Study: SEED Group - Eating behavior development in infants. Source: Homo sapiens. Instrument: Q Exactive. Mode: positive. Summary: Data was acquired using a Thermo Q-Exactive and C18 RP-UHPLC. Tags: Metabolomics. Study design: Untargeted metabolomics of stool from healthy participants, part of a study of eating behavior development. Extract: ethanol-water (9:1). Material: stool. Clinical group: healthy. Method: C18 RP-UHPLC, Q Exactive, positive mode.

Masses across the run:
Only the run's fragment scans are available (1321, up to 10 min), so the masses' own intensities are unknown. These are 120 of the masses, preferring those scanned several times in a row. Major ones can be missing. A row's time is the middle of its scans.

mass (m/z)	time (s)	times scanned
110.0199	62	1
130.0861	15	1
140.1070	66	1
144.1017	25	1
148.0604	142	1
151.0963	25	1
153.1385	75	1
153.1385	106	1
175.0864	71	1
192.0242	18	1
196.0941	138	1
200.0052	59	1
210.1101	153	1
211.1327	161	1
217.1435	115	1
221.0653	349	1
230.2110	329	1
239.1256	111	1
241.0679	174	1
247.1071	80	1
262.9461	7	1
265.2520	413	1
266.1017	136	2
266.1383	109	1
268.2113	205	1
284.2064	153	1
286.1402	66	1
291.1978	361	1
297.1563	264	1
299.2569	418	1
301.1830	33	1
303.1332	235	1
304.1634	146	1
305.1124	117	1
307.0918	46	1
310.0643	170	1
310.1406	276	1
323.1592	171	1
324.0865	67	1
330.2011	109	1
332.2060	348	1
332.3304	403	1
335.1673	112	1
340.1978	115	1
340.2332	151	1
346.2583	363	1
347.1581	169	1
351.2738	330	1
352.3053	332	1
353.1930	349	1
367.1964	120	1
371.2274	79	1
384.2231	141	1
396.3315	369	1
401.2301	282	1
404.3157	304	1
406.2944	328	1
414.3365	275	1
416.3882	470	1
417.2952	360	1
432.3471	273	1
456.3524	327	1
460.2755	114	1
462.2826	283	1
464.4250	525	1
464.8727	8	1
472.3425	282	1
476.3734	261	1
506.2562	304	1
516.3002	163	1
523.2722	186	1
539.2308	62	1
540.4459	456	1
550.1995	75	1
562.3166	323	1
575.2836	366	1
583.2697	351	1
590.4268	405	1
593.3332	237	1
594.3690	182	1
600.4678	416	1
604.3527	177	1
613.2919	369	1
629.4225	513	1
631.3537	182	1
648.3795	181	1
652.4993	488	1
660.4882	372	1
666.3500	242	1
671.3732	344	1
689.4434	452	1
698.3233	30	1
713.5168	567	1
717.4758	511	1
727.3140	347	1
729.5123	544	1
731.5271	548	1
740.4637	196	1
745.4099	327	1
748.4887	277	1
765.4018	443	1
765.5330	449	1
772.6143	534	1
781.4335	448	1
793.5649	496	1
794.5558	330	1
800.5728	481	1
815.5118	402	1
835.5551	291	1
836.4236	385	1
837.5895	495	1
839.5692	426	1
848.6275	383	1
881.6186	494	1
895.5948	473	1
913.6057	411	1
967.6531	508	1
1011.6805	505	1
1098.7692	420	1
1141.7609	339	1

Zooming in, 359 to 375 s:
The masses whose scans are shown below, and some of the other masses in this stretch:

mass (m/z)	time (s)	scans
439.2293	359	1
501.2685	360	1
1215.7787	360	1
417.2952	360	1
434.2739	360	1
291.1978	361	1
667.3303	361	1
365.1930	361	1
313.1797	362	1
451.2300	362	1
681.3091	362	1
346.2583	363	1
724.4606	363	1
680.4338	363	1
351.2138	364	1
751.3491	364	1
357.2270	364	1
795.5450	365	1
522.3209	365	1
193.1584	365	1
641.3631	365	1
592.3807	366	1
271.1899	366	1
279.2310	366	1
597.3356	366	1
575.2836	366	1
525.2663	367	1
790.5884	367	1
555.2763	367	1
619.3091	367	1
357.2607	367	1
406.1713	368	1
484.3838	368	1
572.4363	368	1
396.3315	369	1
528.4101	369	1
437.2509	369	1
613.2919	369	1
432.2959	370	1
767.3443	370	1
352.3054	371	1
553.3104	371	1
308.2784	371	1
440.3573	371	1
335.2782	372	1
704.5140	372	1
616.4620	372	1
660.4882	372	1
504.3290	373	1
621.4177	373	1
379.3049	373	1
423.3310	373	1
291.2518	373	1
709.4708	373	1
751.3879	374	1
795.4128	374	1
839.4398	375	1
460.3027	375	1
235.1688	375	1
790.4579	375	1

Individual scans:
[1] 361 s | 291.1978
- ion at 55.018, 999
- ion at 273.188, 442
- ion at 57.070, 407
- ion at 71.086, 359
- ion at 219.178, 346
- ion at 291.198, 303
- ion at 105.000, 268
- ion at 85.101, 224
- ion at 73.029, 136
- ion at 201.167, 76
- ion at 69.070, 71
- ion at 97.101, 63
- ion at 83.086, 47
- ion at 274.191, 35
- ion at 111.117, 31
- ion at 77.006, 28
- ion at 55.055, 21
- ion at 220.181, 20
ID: Tentatively 3-dodecylsulfinylpropanoic acid, CCCCCCCCCCCCS(=O)CCC(=O)O or a related isomer (C15H30O3S, [M+H]+). Confidence 0.52. Likely class: Fatty Acyls.
Peak formulas, by exact mass:
55.018 = C3H3O+
57.070 = C4H9+
69.070 = C5H9+
71.086 = C5H11+
73.029 = C3H5O2+
83.086 = C6H11+
85.101 = C6H13+
97.101 = C7H13+
105.000 = C3H5O2S+
201.167 = C12H25S+ loss of C3H6O3
219.178 = C12H27OS+ loss of C3H4O2
273.188 = C15H29O2S+ loss of H2O
291.198 = precursor

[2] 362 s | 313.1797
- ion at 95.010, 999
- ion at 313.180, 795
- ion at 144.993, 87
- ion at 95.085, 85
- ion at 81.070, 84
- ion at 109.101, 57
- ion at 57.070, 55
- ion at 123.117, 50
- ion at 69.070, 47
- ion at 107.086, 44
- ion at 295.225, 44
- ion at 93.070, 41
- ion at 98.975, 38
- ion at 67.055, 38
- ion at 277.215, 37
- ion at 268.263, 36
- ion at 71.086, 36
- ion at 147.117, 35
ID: Appears at about the same time as scan 1, and the two masses fit one molecule, C15H30O3S, as [M+H]+ there and [M+Na]+ here. That would make the ion C15H30NaO3S+.
Peak formulas, by exact mass:
57.070 = C4H9+
69.070 = C5H9+
81.070 = C6H9+
93.070 = C7H9+
95.010 = C3H4NaO2+
95.085 = C7H11+
107.086 = C8H11+
109.101 = C8H13+
123.117 = C9H15+
144.993 = C3H6NaO3S+
313.180 = precursor

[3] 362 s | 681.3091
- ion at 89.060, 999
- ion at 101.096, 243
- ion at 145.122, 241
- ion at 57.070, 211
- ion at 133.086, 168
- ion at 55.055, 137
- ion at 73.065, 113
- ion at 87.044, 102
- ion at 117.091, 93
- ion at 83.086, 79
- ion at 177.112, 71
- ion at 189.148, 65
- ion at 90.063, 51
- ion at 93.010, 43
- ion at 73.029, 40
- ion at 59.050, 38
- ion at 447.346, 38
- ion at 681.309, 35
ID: Tentative formulas, best first: C34H49O14+ 0.62. If right, neutral C34H48O14, [M+H]+. If C34H49O14+: fragment formulas: 189.148 C10H21O3+, 177.112 C8H17O4+, 145.122 C8H17O2+, 117.091 C6H13O2+, 101.096 C6H13O+, 89.060 C4H9O2+, 87.044 C4H7O2+, 83.086 C6H11+, 73.065 C4H9O+, 73.029 C3H5O2+, 57.070 C4H9+, 55.055 C4H7+. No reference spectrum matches.

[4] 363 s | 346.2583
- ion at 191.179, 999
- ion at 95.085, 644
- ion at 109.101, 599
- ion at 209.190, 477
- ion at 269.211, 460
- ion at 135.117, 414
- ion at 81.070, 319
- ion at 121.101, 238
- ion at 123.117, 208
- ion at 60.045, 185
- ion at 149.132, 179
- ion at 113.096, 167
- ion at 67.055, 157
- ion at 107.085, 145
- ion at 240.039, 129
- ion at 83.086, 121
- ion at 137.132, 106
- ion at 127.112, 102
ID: Likely formula C18H32O5 ([M+NH4]+, ion C18H36NO5+). Confidence 0.95.
Peak formulas, by exact mass:
67.055 = C5H7+
81.070 = C6H9+
83.086 = C6H11+
95.085 = C7H11+
107.085 = C8H11+
109.101 = C8H13+
113.096 = C7H13O+
121.101 = C9H13+
123.117 = C9H15+
127.112 = C8H15O+
135.117 = C10H15+
137.132 = C10H17+
149.132 = C11H17+
209.190 = C14H25O+
269.211 = C16H29O3+ loss of C2H7NO2

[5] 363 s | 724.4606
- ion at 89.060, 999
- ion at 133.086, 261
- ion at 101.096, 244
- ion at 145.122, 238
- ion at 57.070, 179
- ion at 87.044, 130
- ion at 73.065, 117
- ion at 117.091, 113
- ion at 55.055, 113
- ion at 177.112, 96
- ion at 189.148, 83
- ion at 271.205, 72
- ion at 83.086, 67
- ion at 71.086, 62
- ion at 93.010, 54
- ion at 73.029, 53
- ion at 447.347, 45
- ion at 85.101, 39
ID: Tentative formulas, best first: C32H71NO14P+ 0.55; C39H66NO11+ 0.45. If C32H71NO14P+: assigned ions: 271.205 C19H27O+, 189.148 C10H21O3+, 177.112 C8H17O4+, 145.122 C8H17O2+, 117.091 C6H13O2+, 101.096 C6H13O+, 89.060 C4H9O2+, 87.044 C4H7O2+, 83.086 C6H11+, 73.065 C4H9O+, 73.029 C3H5O2+, 71.086 C5H11+, 57.070 C4H9+, 55.055 C4H7+. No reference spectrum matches.

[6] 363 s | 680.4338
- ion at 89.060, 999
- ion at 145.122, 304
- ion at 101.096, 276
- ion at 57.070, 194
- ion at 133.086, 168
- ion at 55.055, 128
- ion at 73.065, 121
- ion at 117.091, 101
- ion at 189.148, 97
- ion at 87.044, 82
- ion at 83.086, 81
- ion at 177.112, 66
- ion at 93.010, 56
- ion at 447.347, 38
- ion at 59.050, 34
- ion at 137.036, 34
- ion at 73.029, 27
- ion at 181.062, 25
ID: Tentative formulas, best first: C30H67NO13P+ 0.73. If C30H67NO13P+: assigned ions: 189.148 C10H21O3+, 177.112 C8H17O4+, 145.122 C8H17O2+, 117.091 C6H13O2+, 101.096 C6H13O+, 89.060 C4H9O2+, 87.044 C4H7O2+, 83.086 C6H11+, 73.065 C4H9O+, 57.070 C4H9+, 55.055 C4H7+. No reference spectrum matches.

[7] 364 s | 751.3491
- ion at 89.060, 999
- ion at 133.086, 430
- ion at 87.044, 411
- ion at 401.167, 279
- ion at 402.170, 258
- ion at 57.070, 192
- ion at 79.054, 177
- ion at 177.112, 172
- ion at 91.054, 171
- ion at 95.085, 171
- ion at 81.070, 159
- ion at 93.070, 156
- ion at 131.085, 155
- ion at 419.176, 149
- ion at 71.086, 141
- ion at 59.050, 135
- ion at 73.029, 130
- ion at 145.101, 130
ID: Small ions: 145.101 C11H13+, 131.085 C10H11+, 95.085 C7H11+, 93.070 C7H9+, 91.054 C7H7+, 89.060 C4H9O2+, 87.044 C4H7O2+, 81.070 C6H9+, 79.054 C6H7+, 73.029 C3H5O2+, 71.086 C5H11+, 59.050 C3H7O+, 57.070 C4H9+. Possible markers: 91.054 (benzyl or tropylium), 89.060 (polyethylene glycol unit). Tentative formulas, best first: C33H55N2O17+ 0.30. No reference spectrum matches.

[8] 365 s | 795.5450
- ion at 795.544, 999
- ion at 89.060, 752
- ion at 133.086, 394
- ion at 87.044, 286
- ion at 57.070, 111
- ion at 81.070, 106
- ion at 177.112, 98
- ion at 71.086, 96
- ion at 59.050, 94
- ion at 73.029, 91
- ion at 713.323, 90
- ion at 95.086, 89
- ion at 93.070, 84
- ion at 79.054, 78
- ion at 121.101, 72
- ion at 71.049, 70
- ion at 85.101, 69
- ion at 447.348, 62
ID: [M+Na]+ of C39H80O14; best candidate, uncertain: CC(O)COC(C)COC(C)COC(C)COC(C)COC(C)COC(C)COC(C)COC(C)COC(C)COC(C)COC(C)COC(C)CO. Another ion of the same compound would help confirm this. Confidence 0.65.
Peak formulas, by exact mass:
57.070 = C4H9+
59.050 = C3H7O+
71.049 = C4H7O+
71.086 = C5H11+
73.029 = C3H5O2+
79.054 = C6H7+
81.070 = C6H9+
85.101 = C6H13+
87.044 = C4H7O2+
89.060 = C4H9O2+
93.070 = C7H9+
95.086 = C7H11+
121.101 = C9H13+
177.112 = C8H17O4+
795.544 = precursor

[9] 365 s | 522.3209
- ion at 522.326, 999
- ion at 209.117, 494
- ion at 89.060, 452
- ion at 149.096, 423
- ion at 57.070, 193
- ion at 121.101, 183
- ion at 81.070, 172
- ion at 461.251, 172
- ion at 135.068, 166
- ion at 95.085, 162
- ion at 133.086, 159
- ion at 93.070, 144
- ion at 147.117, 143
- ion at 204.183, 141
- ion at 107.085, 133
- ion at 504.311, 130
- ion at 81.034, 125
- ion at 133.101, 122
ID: Neutral losses: H2O to 504.311. Small ions: 147.117 C11H15+, 121.101 C9H13+, 107.085 C8H11+, 95.085 C7H11+, 93.070 C7H9+, 89.060 C4H9O2+, 81.070 C6H9+, 81.034 C5H5O+, 57.070 C4H9+. Possible markers: 89.060 (polyethylene glycol unit). No confident formula. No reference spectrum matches.

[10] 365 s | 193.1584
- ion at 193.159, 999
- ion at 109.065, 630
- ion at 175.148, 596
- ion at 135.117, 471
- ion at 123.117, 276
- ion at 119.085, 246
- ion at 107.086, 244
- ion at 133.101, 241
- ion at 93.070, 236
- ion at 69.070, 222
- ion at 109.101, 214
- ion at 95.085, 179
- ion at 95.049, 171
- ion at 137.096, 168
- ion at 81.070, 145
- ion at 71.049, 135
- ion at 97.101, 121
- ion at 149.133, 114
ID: The ion is C13H21O+. Confidence 1.00.
Peak formulas, by exact mass:
69.070 = C5H9+
71.049 = C4H7O+
81.070 = C6H9+
93.070 = C7H9+
95.049 = C6H7O+ loss of C7H14
95.085 = C7H11+ loss of C6H10O
97.101 = C7H13+ loss of C6H8O
107.086 = C8H11+ loss of C5H10O
109.065 = C7H9O+ loss of C6H12
109.101 = C8H13+ loss of C5H8O
119.085 = C9H11+ loss of C4H10O
123.117 = C9H15+ loss of C4H6O
135.117 = C10H15+ loss of C3H6O
137.096 = C9H13O+ loss of C4H8
149.133 = C11H17+ loss of C2H4O
175.148 = C13H19+ loss of H2O
193.159 = precursor
Possible structures for C13H20O [M+H]+ (probability):
Ionone, CC(=O)C=CC1C(C)=CCCC1(C)C, p=0.39
pseudoionone, CC(=O)C=CC=C(C)CCC=C(C)C, p=0.10
7-methyl-4-propan-2-yl-1,3,3a,4,5,7a-hexahydroinden-2-one, CC1=CCC(C(C)C)C2CC(=O)CC12, p=0.04
something else, p=0.47

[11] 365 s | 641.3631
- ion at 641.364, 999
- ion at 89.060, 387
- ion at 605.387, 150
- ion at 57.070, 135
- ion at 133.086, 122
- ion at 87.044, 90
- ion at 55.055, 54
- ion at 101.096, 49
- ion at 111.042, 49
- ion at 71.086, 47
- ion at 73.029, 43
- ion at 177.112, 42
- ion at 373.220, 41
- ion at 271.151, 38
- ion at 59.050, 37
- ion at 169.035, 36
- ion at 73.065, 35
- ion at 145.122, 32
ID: Neutral losses: HCl to 605.387. Small ions: 145.122 C8H17O2+, 101.096 C6H13O+, 89.060 C4H9O2+, 87.044 C4H7O2+, 73.065 C4H9O+, 73.029 C3H5O2+, 71.086 C5H11+, 59.050 C3H7O+, 57.070 C4H9+, 55.055 C4H7+. Possible markers: 89.060 (polyethylene glycol unit). No confident formula. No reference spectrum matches.

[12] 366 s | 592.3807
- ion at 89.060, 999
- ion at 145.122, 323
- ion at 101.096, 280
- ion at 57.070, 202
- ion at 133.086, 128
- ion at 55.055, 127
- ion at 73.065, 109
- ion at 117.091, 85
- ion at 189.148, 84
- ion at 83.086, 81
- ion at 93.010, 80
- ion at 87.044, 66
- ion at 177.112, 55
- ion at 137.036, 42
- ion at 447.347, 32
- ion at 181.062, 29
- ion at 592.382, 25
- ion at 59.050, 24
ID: Small ions: 89.060 C4H9O2+, 87.044 C4H7O2+, 83.086 C6H11+, 73.065 C4H9O+, 57.070 C4H9+, 55.055 C4H7+. Possible markers: 89.060 (polyethylene glycol unit). No confident formula. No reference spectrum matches.

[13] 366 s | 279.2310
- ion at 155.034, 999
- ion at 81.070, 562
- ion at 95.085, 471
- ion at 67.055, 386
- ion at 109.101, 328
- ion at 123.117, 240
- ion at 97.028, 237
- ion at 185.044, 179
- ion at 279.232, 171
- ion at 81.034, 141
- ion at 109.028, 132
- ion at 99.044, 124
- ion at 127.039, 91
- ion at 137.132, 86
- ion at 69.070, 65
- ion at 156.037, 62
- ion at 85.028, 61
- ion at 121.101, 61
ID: The ion is C18H31O2+. Confidence 1.00.
Peak formulas, by exact mass:
67.055 = C5H7+
69.070 = C5H9+
81.034 = C5H5O+
81.070 = C6H9+
85.028 = C4H5O2+
95.085 = C7H11+
97.028 = C5H5O2+
99.044 = C5H7O2+
109.028 = C6H5O2+
109.101 = C8H13+
121.101 = C9H13+
123.117 = C9H15+
137.132 = C10H17+
279.232 = precursor

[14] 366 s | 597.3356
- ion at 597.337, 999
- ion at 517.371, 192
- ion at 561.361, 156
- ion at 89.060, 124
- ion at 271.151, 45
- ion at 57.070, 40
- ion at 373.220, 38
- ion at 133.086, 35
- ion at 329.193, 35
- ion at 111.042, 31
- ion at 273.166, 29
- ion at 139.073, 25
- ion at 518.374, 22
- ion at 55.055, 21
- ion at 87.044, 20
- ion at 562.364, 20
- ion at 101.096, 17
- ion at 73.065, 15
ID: Neutral losses: HCl to 561.361, HPO3 to 517.371. Small ions: 89.060 C4H9O2+, 87.044 C4H7O2+, 73.065 C4H9O+, 57.070 C4H9+, 55.055 C4H7+. Possible markers: 89.060 (polyethylene glycol unit). No confident formula. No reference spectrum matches.

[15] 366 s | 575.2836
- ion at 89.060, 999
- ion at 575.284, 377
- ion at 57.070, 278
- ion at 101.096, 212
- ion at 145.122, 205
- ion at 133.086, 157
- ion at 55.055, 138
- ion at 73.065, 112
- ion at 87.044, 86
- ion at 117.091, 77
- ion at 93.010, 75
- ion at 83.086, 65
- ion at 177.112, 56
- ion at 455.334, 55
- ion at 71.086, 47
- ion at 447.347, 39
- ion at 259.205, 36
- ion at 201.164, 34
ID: Tentative formulas, best first: C31H43O10+ 0.70; C24H48O13P+ 0.10. If C31H43O10+: fragments: 177.112 C8H17O4+, 145.122 C8H17O2+, 117.091 C6H13O2+, 101.096 C6H13O+, 89.060 C4H9O2+, 87.044 C4H7O2+, 83.086 C6H11+, 73.065 C4H9O+, 71.086 C5H11+, 57.070 C4H9+, 55.055 C4H7+. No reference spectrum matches.

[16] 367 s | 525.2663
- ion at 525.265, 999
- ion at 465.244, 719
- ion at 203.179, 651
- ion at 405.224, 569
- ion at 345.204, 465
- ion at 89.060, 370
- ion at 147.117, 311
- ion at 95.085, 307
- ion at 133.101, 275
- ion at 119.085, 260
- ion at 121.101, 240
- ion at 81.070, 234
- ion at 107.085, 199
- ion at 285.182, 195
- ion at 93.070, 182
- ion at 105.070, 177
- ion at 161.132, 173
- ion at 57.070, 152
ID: Neutral losses: C2H4O2 to 465.244, C6H12O6 to 345.204. Small ions: 161.132 C12H17+, 147.117 C11H15+, 121.101 C9H13+, 119.085 C9H11+, 107.085 C8H11+, 105.070 C8H9+, 95.085 C7H11+, 93.070 C7H9+, 89.060 C4H9O2+, 81.070 C6H9+, 57.070 C4H9+. Possible markers: 89.060 (polyethylene glycol unit). Tentative formulas, best first: C22H41N2O12+ 0.20. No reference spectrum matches.

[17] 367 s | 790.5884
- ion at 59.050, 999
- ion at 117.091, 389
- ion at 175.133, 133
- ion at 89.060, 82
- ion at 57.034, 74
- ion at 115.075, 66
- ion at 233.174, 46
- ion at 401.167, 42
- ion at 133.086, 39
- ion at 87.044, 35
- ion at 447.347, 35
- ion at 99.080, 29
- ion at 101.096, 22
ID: Comes out with scan 8, and the two masses fit one molecule, C39H80O14, as [M+Na]+ there and [M+NH4]+ here. Likely CC(O)COC(C)COC(C)COC(C)COC(C)COC(C)COC(C)COC(C)COC(C)COC(C)COC(C)COC(C)COC(C)CO (C39H80O14, [M+NH4]+). Confidence 0.77.
Peak formulas, by exact mass:
57.034 = C3H5O+
59.050 = C3H7O+
89.060 = C4H9O2+ (piece *COC(C)CO)
115.075 = C6H11O2+
117.091 = C6H13O2+
175.133 = C9H19O3+
233.174 = C12H25O4+
401.167 = C15H29O12+
Possible structures for C39H80O14 [M+NH4]+ (probability):
CC(O)COC(C)COC(C)COC(C)COC(C)COC(C)COC(C)COC(C)COC(C)COC(C)COC(C)COC(C)COC(C)CO, p=0.77
something else, p=0.23

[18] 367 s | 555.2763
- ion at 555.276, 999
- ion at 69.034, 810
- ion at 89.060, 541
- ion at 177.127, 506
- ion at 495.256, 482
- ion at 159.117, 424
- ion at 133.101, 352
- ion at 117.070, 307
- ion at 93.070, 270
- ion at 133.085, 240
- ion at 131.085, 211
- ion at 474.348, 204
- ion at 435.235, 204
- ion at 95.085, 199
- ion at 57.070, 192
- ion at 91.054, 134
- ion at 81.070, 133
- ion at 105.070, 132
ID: Neutral losses: C2H4O2 to 495.256. Small ions: 159.117 C12H15+, 131.085 C10H11+, 117.070 C9H9+, 105.070 C8H9+, 95.085 C7H11+, 93.070 C7H9+, 91.054 C7H7+, 89.060 C4H9O2+, 81.070 C6H9+, 69.034 C4H5O+, 57.070 C4H9+. Possible markers: 91.054 (benzyl or tropylium), 89.060 (polyethylene glycol unit). Tentative formulas, best first: C28H43O11+ 0.12. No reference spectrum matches.

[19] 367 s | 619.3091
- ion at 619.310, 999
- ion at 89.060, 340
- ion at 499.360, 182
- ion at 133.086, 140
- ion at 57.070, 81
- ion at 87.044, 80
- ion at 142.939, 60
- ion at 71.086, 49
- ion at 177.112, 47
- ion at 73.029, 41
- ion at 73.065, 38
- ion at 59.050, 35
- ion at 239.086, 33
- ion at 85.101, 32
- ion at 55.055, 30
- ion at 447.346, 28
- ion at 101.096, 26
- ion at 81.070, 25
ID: Small ions: 101.096 C6H13O+, 89.060 C4H9O2+, 87.044 C4H7O2+, 85.101 C6H13+, 81.070 C6H9+, 73.065 C4H9O+, 73.029 C3H5O2+, 71.086 C5H11+, 59.050 C3H7O+, 57.070 C4H9+, 55.055 C4H7+. Possible markers: 89.060 (polyethylene glycol unit). No confident formula. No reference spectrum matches.

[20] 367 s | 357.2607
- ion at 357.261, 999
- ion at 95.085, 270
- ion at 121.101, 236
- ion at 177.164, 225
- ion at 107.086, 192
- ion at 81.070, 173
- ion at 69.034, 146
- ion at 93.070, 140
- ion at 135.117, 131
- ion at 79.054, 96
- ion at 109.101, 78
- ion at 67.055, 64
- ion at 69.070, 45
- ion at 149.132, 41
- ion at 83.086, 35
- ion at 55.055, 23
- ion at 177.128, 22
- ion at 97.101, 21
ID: Tentatively 2-[2-[2-(2-decoxyethoxy)ethoxy]ethoxy]ethanol, CCCCCCCCCCOCCOCCOCCOCCO or a related isomer (C18H38O5, [M+Na]+). Another ion of the same compound would help confirm this. Confidence 0.60.
Peak formulas, by exact mass:
55.055 = C4H7+
67.055 = C5H7+
69.034 = C4H5O+
69.070 = C5H9+
79.054 = C6H7+
81.070 = C6H9+
83.086 = C6H11+
93.070 = C7H9+
95.085 = C7H11+
97.101 = C7H13+
107.086 = C8H11+
109.101 = C8H13+
121.101 = C9H13+
135.117 = C10H15+
149.132 = C11H17+
177.164 = C13H21+
357.261 = precursor

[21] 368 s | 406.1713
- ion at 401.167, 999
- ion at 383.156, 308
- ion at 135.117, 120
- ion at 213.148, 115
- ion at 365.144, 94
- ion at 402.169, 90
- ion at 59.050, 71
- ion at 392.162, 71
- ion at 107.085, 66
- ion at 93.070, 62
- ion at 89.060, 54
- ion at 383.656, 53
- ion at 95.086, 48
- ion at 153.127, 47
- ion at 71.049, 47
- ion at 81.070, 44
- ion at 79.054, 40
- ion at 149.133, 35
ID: Small ions: 135.117 C10H15+, 107.085 C8H11+, 93.070 C7H9+, 89.060 C4H9O2+, 59.050 C3H7O+. No confident formula. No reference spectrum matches.

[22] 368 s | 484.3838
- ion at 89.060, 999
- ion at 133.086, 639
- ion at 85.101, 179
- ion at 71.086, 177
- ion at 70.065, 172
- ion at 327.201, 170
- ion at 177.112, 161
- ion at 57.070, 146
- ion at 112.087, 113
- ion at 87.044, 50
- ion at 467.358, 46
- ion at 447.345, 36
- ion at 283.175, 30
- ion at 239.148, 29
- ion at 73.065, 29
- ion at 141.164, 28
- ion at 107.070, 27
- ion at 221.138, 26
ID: Tentatively CCCCCCCCCCOCCOCCOCCOCCOCCOCCOCCO or a related isomer (C24H50O8, [M+NH4]+). Confidence 0.66.
Peak formulas, by exact mass:
57.070 = C4H9+
71.086 = C5H11+
85.101 = C6H13+
87.044 = C4H7O2+
89.060 = C4H9O2+
177.112 = C8H17O4+
327.201 = C14H31O8+
467.358 = C24H51O8+ loss of NH3

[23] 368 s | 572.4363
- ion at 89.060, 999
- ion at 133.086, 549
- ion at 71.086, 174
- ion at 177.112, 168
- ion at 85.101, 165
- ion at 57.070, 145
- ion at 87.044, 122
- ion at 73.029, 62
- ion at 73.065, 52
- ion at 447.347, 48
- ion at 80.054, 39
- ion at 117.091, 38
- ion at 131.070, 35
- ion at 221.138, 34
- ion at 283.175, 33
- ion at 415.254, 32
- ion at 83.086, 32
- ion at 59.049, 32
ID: Tentatively CCCCCCCCCCOCCOCCOCCOCCOCCOCCOCCOCCOCCO or a related isomer (C28H58O10, [M+NH4]+). Confidence 0.52. Likely class: Organooxygen compounds.
Peak formulas, by exact mass:
57.070 = C4H9+
71.086 = C5H11+
73.029 = C3H5O2+
73.065 = C4H9O+
85.101 = C6H13+
87.044 = C4H7O2+
89.060 = C4H9O2+
177.112 = C8H17O4+

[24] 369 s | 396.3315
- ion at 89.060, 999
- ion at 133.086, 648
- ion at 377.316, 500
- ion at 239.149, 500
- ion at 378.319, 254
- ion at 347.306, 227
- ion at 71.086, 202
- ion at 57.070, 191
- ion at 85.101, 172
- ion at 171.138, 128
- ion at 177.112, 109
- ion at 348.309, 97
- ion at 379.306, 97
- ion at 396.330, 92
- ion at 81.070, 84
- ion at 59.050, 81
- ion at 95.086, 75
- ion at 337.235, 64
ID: Tentative composition C20H46NO6+. Confidence 0.79.
Peak formulas, by exact mass:
57.070 = C4H9+
59.050 = C3H7O+
71.086 = C5H11+
81.070 = C6H9+
85.101 = C6H13+
89.060 = C4H9O2+
95.086 = C7H11+
171.138 = C10H19O2+
177.112 = C8H17O4+
239.149 = C10H23O6+
378.319 = C20H44NO5+ loss of H2O
379.306 = C20H43O6+ loss of NH3
396.330 = precursor

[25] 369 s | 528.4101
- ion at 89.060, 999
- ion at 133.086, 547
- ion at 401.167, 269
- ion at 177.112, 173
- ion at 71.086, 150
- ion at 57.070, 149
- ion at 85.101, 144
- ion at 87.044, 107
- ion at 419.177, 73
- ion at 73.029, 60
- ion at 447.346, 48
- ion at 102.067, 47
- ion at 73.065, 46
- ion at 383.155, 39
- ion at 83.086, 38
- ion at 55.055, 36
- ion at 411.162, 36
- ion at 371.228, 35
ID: Tentatively CCCCCCCCCCOCCOCCOCCOCCOCCOCCOCCOCCO or a related isomer (C26H54O9, [M+NH4]+). Confidence 0.68.
Peak formulas, by exact mass:
57.070 = C4H9+
71.086 = C5H11+
73.029 = C3H5O2+
73.065 = C4H9O+
85.101 = C6H13+
87.044 = C4H7O2+
89.060 = C4H9O2+
177.112 = C8H17O4+

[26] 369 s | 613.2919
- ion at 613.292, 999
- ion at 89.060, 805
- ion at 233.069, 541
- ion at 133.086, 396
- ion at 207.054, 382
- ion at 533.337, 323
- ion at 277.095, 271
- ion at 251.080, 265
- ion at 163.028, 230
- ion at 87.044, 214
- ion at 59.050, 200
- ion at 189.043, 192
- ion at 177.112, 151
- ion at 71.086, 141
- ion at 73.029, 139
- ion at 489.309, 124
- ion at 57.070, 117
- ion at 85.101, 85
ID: Neutral losses: SO3 to 533.337. Small ions: 89.060 C4H9O2+, 87.044 C4H7O2+, 85.101 C6H13+, 73.029 C3H5O2+, 71.086 C5H11+, 59.050 C3H7O+, 57.070 C4H9+. Possible markers: 89.060 (polyethylene glycol unit). No confident formula. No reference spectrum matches.

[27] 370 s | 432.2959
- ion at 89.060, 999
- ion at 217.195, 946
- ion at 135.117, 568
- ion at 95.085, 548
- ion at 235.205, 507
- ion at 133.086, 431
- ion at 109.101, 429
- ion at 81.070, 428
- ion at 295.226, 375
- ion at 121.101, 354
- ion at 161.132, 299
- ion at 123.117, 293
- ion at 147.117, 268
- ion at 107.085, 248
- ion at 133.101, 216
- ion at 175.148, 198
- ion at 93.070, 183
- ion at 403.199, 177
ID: Likely formula C22H38O7 ([M+NH4]+, ion C22H42NO7+). Confidence 0.81.
Peak formulas, by exact mass:
81.070 = C6H9+
89.060 = C4H9O2+
93.070 = C7H9+
95.085 = C7H11+
107.085 = C8H11+
109.101 = C8H13+
121.101 = C9H13+
123.117 = C9H15+
135.117 = C10H15+
147.117 = C11H15+
161.132 = C12H17+
175.148 = C13H19+
217.195 = C16H25+
235.205 = C16H27O+
295.226 = C18H31O3+

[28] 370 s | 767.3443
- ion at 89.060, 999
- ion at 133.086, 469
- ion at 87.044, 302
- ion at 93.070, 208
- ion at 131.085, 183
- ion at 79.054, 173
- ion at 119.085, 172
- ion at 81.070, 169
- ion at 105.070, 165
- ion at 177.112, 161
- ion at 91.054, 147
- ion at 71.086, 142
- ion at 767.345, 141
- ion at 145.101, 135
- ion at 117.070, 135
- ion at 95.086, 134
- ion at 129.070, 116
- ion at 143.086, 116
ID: Likely formula C36H56O16 ([M+Na]+, ion C36H56NaO16+). Another ion of the same compound would help confirm this. Confidence 0.72.
Peak formulas, by exact mass:
71.086 = C5H11+
79.054 = C6H7+
81.070 = C6H9+
87.044 = C4H7O2+
89.060 = C4H9O2+
91.054 = C7H7+
93.070 = C7H9+
95.086 = C7H11+
105.070 = C8H9+
117.070 = C9H9+
119.085 = C9H11+
129.070 = C10H9+
131.085 = C10H11+
143.086 = C11H11+
145.101 = C11H13+
177.112 = C8H17O4+
767.345 = precursor

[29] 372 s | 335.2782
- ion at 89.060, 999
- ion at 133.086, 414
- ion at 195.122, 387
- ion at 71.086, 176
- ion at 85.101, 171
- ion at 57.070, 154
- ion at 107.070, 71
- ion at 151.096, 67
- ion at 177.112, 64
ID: Elutes with scan 20, and together they fit one molecule, C18H38O5, as [M+Na]+ there and [M+H]+ here. Tentatively 2-[2-[2-(2-decoxyethoxy)ethoxy]ethoxy]ethanol, CCCCCCCCCCOCCOCCOCCOCCO or a related isomer (C18H38O5, [M+H]+). Confidence 0.70. Likely class: Organooxygen compounds.
Peak formulas, by exact mass:
57.070 = C4H9+
71.086 = C5H11+
85.101 = C6H13+
107.070 = C4H11O3+
151.096 = C6H15O4+
195.122 = C8H19O5+

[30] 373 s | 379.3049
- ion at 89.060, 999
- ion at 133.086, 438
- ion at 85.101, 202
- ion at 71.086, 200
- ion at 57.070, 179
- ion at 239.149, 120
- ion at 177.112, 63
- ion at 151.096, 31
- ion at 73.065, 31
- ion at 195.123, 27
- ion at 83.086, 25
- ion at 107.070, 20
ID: Tentatively 2-[2-[2-[2-(2-decoxyethoxy)ethoxy]ethoxy]ethoxy]ethanol, CCCCCCCCCCOCCOCCOCCOCCOCCO or a related isomer (C20H42O6, [M+H]+). Confidence 0.63. Likely class: Organooxygen compounds.
Peak formulas, by exact mass:
57.070 = C4H9+
71.086 = C5H11+
85.101 = C6H13+
89.060 = C4H9O2+
177.112 = C8H17O4+
239.149 = C10H23O6+

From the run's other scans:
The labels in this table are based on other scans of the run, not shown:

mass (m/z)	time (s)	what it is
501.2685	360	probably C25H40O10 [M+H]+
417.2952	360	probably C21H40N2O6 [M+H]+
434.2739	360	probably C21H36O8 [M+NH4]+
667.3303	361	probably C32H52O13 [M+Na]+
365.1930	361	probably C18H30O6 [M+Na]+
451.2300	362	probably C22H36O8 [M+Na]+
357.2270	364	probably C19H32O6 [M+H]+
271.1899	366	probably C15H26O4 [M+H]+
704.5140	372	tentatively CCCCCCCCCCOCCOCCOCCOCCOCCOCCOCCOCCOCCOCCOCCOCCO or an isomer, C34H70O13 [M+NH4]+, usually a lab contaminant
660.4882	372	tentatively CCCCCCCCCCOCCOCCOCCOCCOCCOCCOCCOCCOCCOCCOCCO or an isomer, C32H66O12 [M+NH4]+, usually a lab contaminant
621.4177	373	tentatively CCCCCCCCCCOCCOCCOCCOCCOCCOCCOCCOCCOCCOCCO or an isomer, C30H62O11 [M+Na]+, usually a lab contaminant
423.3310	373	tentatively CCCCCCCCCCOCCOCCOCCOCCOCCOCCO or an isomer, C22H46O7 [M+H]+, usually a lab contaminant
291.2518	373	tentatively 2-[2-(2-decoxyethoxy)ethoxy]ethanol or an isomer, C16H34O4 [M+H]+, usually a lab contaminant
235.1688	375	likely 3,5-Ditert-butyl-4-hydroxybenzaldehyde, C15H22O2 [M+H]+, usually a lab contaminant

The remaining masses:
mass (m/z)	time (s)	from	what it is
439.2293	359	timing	probably [M+Na]+ of the molecule that gives 434.2739 (C21H36O8)
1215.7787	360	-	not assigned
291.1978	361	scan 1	tentatively 3-dodecylsulfinylpropanoic acid or an isomer, C15H30O3S [M+H]+
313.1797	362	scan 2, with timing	probably [M+Na]+ of the molecule that gives 291.1978 (tentatively 3-dodecylsulfinylpropanoic acid or an isomer)
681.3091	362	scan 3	not assigned
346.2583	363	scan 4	probably C18H32O5 [M+NH4]+
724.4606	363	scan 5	not assigned
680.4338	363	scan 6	not assigned
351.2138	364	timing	probably [M+Na]+ of the molecule that gives 346.2583 (C18H32O5)
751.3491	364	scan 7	not assigned
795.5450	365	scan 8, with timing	probably [M+Na]+ of the molecule that gives 790.5884 (C39H80O14), usually a lab contaminant
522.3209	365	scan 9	not assigned
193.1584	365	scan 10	C13H21O+
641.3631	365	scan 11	not assigned
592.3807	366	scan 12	not assigned
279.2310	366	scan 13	C18H31O2+
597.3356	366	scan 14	not assigned
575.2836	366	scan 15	not assigned
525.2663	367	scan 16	not assigned
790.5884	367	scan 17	likely CC(O)COC(C)COC(C)COC(C)COC(C)COC(C)COC(C)COC(C)COC(C)COC(C)COC(C)COC(C)COC(C)CO, C39H80O14 [M+NH4]+, usually a lab contaminant
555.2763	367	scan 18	not assigned
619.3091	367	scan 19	not assigned
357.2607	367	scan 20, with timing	probably [M+Na]+ of the molecule that gives 335.2782 (C18H38O5), usually a lab contaminant
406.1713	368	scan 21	not assigned
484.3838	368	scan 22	tentatively CCCCCCCCCCOCCOCCOCCOCCOCCOCCOCCO or an isomer, C24H50O8 [M+NH4]+, usually a lab contaminant
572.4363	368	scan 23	tentatively CCCCCCCCCCOCCOCCOCCOCCOCCOCCOCCOCCOCCO or an isomer, C28H58O10 [M+NH4]+, usually a lab contaminant
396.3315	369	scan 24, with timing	probably [M+NH4]+ of the molecule that gives 379.3049 (C20H42O6), usually a lab contaminant
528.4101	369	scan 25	tentatively CCCCCCCCCCOCCOCCOCCOCCOCCOCCOCCOCCO or an isomer, C26H54O9 [M+NH4]+, usually a lab contaminant
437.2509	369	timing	probably [M+Na]+ of the molecule that gives 432.2959 (C22H38O7)
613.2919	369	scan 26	not assigned
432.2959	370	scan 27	probably C22H38O7 [M+NH4]+
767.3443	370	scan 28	probably C36H56O16 [M+Na]+
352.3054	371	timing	probably [M+NH4]+ of the molecule that gives 335.2782 (C18H38O5), usually a lab contaminant
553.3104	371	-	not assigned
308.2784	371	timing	probably [M+NH4]+ of the molecule that gives 291.2518 (tentatively 2-[2-(2-decoxyethoxy)ethoxy]ethanol or an isomer), usually a lab contaminant
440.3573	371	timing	probably [M+NH4]+ of the molecule that gives 423.3310 (tentatively CCCCCCCCCCOCCOCCOCCOCCOCCOCCO or an isomer), usually a lab contaminant
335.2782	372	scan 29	tentatively 2-[2-[2-(2-decoxyethoxy)ethoxy]ethoxy]ethanol or an isomer, C18H38O5 [M+H]+, usually a lab contaminant
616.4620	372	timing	probably [M+NH4]+ of the molecule that gives 621.4177 (tentatively CCCCCCCCCCOCCOCCOCCOCCOCCOCCOCCOCCOCCOCCO or an isomer), usually a lab contaminant
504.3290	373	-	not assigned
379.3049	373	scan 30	tentatively 2-[2-[2-[2-(2-decoxyethoxy)ethoxy]ethoxy]ethoxy]ethanol or an isomer, C20H42O6 [M+H]+, usually a lab contaminant
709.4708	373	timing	probably [M+Na]+ of the molecule that gives 704.5140 (C34H70O13), usually a lab contaminant
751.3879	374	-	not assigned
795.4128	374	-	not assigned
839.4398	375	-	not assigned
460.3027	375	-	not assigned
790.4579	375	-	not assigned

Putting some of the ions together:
- At 360 s, 2 masses probably come from one molecule, C21H36O8: 434.2739 [M+NH4]+ and 439.2293 [M+Na]+.
- At 361 s, 2 masses probably come from one molecule, tentatively 3-dodecylsulfinylpropanoic acid or an isomer (C15H30O3S): 291.1978 [M+H]+ and 313.1797 [M+Na]+.
- At 363 s, 2 masses probably come from one molecule, C18H32O5: 346.2583 [M+NH4]+ and 351.2138 [M+Na]+.
- At 367 s, 2 masses probably come from one molecule, likely CC(O)COC(C)COC(C)COC(C)COC(C)COC(C)COC(C)COC(C)COC(C)COC(C)COC(C)COC(C)COC(C)CO (C39H80O14), usually a lab contaminant: 790.5884 [M+NH4]+ and 795.5450 [M+Na]+.
- At 370 s, 2 masses probably come from one molecule, C22H38O7: 432.2959 [M+NH4]+ and 437.2509 [M+Na]+.
- At 372 s, 3 masses probably come from one molecule, tentatively 2-[2-[2-(2-decoxyethoxy)ethoxy]ethoxy]ethanol or an isomer (C18H38O5), usually a lab contaminant: 335.2782 [M+H]+, 357.2607 [M+Na]+ and 352.3054 [M+NH4]+.
- At 372 s, 2 masses probably come from one molecule, tentatively CCCCCCCCCCOCCOCCOCCOCCOCCOCCOCCOCCOCCOCCOCCOCCO or an isomer (C34H70O13), usually a lab contaminant: 704.5140 [M+NH4]+ and 709.4708 [M+Na]+.
- At 373 s, 2 masses probably come from one molecule, tentatively CCCCCCCCCCOCCOCCOCCOCCOCCOCCOCCOCCOCCOCCO or an isomer (C30H62O11), usually a lab contaminant: 621.4177 [M+Na]+ and 616.4620 [M+NH4]+.
- At 373 s, 2 masses probably come from one molecule, tentatively 2-[2-[2-[2-(2-decoxyethoxy)ethoxy]ethoxy]ethoxy]ethanol or an isomer (C20H42O6), usually a lab contaminant: 379.3049 [M+H]+ and 396.3315 [M+NH4]+.
- At 373 s, 2 masses probably come from one molecule, tentatively CCCCCCCCCCOCCOCCOCCOCCOCCOCCO or an isomer (C22H46O7), usually a lab contaminant: 423.3310 [M+H]+ and 440.3573 [M+NH4]+.
- At 373 s, 2 masses probably come from one molecule, tentatively 2-[2-(2-decoxyethoxy)ethoxy]ethanol or an isomer (C16H34O4), usually a lab contaminant: 291.2518 [M+H]+ and 308.2784 [M+NH4]+.